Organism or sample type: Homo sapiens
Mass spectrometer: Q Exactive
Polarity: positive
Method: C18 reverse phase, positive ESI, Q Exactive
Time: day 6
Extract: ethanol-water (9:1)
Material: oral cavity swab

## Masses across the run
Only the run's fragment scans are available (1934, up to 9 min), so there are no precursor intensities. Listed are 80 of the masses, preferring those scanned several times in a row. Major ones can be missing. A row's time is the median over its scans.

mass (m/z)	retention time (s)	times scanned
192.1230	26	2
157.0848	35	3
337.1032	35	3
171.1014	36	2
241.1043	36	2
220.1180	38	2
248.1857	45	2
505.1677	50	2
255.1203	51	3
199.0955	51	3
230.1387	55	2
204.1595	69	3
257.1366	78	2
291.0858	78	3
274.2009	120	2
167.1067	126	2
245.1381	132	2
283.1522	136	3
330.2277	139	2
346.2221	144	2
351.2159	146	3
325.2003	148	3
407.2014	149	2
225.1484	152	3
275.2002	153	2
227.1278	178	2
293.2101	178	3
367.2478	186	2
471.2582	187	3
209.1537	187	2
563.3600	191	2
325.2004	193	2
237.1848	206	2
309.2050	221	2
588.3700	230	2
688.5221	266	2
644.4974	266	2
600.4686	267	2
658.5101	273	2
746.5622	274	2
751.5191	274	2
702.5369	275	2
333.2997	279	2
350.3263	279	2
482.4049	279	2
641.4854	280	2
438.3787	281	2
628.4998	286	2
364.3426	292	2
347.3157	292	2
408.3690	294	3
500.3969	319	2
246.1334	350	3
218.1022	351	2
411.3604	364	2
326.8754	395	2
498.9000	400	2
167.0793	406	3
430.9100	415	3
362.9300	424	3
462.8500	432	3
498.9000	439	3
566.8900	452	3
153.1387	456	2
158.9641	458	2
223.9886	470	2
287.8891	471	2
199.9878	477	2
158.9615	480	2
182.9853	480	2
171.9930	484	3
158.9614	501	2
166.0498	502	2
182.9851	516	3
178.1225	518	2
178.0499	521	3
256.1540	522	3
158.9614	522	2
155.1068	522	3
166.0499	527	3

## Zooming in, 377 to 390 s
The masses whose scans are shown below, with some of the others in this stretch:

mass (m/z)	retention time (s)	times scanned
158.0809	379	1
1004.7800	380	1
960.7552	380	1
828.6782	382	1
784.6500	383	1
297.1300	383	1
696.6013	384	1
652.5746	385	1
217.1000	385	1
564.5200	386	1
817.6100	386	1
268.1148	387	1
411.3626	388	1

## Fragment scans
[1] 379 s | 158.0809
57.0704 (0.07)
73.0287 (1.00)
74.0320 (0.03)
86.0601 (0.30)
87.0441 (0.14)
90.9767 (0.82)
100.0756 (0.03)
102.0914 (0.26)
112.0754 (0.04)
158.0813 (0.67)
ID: Tentative composition C7H12NO3+.
Peak assignments:
  57.0704 C4H9+
  73.0287 C3H5O2+ loss of C4H7NO
  86.0601 C4H8NO+ loss of C3H4O2
  87.0441 C4H7O2+ loss of C3H5NO
  102.0914 C5H12NO+ loss of C2O2
  112.0754 C6H10NO+ loss of CH2O2
  158.0813 C7H12NO3+ precursor

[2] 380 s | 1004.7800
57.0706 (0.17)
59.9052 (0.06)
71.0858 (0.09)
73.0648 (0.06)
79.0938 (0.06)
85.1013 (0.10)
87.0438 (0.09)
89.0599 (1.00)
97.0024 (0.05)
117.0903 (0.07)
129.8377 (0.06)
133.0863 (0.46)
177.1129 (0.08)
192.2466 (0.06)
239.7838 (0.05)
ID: Low-mass fragments fit 89.0599 C4H9O2+, 87.0438 C4H7O2+, 85.1013 C6H13+, 71.0858 C5H11+, 57.0706 C4H9+. Often a marker: 89.0599 (polyethylene glycol unit); isomers are possible.

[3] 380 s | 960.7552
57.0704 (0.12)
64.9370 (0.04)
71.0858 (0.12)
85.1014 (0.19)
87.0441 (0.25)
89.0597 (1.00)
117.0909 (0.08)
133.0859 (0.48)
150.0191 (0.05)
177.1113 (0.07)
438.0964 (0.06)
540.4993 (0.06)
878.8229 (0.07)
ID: Likely formula C50H102O15 ([M+NH4]+, ion C50H106NO15+).
Possible structures for C50H102O15 [M+NH4]+ (probability):
  CCCCCCCCCCCCCCCCCCCCCCOCCOCCOCCOCCOCCOCCOCCOCCOCCOCCOCCOCCOCCOCCO (in silico) 15%
  not listed 85%
Peak assignments:
  57.0704 C4H9+
  71.0858 C5H11+
  85.1014 C6H13+
  87.0441 C4H7O2+
  89.0597 C4H9O2+
  117.0909 C6H13O2+
  150.0191 C7H4NO3+
  177.1113 C8H17O4+

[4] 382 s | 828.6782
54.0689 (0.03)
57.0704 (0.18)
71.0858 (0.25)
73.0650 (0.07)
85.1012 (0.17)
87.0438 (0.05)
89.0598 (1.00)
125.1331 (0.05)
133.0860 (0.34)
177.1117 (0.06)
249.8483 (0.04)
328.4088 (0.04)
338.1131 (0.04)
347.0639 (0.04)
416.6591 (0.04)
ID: Tentative composition C44H94NO12+.
Possible structures for C44H90O12 [M+NH4]+ (probability):
  CCCCCCCCCCCCCCCCCCCCCCOCCOCCOCCOCCOCCOCCOCCOCCOCCOCCOCCO (in silico) 17%
  not listed 83%
Peak assignments:
  57.0704 C4H9+
  71.0858 C5H11+
  73.0650 C4H9O+
  85.1012 C6H13+
  87.0438 C4H7O2+
  125.1331 C9H17+

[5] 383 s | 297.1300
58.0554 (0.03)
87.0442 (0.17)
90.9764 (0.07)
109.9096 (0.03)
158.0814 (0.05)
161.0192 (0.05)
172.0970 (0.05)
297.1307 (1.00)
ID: Low-mass fragments fit 158.0814 C7H12NO3+, 87.0442 C4H7O2+.

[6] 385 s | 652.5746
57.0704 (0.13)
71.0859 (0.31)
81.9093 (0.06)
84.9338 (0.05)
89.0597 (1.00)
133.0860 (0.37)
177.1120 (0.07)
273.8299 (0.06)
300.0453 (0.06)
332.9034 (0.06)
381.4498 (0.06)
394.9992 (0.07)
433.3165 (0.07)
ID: Likely formula C36H74O8 ([M+NH4]+, ion C36H78NO8+). A better scan would help confirm this.
Possible structures for C36H74O8 [M+NH4]+ (probability):
  CCCCCCCCCCCCCCCCCCCCCCOCCOCCOCCOCCOCCOCCOCCO (in silico) 14%
  not listed 86%
Peak assignments:
  57.0704 C4H9+
  71.0859 C5H11+

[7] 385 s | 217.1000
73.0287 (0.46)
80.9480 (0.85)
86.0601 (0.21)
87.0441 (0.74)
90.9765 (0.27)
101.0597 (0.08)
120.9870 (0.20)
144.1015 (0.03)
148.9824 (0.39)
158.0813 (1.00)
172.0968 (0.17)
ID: Low-mass fragments fit 87.0441 C4H7O2+, 86.0601 C4H8NO+, 73.0287 C3H5O2+.

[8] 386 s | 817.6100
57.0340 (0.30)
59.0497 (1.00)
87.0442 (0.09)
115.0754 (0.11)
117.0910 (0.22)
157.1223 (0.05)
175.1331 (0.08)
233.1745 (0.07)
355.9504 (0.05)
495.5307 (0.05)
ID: Low-mass fragments fit 87.0442 C4H7O2+, 59.0497 C3H7O+, 57.0340 C3H5O+.

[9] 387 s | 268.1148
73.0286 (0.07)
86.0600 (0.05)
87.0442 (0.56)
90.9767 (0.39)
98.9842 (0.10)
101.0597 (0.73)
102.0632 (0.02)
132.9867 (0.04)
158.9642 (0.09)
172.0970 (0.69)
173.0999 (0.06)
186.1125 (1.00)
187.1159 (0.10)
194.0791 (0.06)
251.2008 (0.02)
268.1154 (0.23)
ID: Likely formula C11H19NO5 ([M+Na]+, ion C11H19NNaO5+). Class: Carboxylic acids and derivatives. Another ion of the same compound would help confirm this.
Peak assignments:
  73.0286 C3H5O2+
  86.0600 C4H8NO+
  87.0442 C4H7O2+
  101.0597 C5H9O2+
  172.0970 C8H14NO3+ loss of C3H5NaO2
  186.1125 C9H16NO3+ loss of C2H3NaO2
  194.0791 C8H13NNaO3+ loss of C3H6O2
  268.1154 C11H19NNaO5+ precursor

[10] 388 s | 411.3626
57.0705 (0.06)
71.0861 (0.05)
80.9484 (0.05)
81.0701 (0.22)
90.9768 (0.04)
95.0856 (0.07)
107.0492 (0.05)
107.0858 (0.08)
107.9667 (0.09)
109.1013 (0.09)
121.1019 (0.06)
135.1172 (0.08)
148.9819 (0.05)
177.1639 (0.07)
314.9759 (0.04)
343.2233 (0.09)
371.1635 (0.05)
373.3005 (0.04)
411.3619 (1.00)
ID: Tentative composition C29H47O+. A better scan would help confirm this.
Possible structures for C29H46O [M+H]+ (probability):
  C=C1CC2CCC3(C)C4CCC5(C)C(C(C)CCCC(C)C)CCC5C4CC23C1=O 7%
  CC1=CC2CCC3(C)C4CCC5(C)C(C(C)CCCC(C)C)CCC5C4CC23C1=O 5%
  C=C1C(=O)CC2CCC3(C)C4CCC5(C)C(C(C)CCCC(C)C)CCC5C4CC123 4%
  CCC(C=CC(C)C1CCC2C3CC(=O)C45CC4CCC5(C)C3CCC12C)C(C)C 4%
  not listed 80%
Peak assignments:
  57.0705 C4H9+
  71.0861 C5H11+
  81.0701 C6H9+
  95.0856 C7H11+
  107.0492 C7H7O+
  107.0858 C8H11+
  109.1013 C8H13+
  135.1172 C10H15+
  177.1639 C13H21+
  411.3619 C29H47O+ precursor

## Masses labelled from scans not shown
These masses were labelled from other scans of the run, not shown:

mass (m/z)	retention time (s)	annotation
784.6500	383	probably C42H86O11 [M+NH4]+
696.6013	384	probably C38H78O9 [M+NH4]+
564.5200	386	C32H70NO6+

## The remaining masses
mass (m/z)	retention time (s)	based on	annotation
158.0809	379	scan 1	tentatively C7H12NO3+
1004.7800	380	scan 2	unknown
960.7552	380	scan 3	probably C50H102O15 [M+NH4]+
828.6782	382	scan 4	tentatively C44H94NO12+
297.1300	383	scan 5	unknown
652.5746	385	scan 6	probably C36H74O8 [M+NH4]+
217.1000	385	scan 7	unknown
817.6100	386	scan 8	unknown
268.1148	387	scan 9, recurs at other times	probably C11H19NO5 [M+Na]+ (perhaps background, or a peak's tail)
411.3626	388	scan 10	tentatively C29H47O+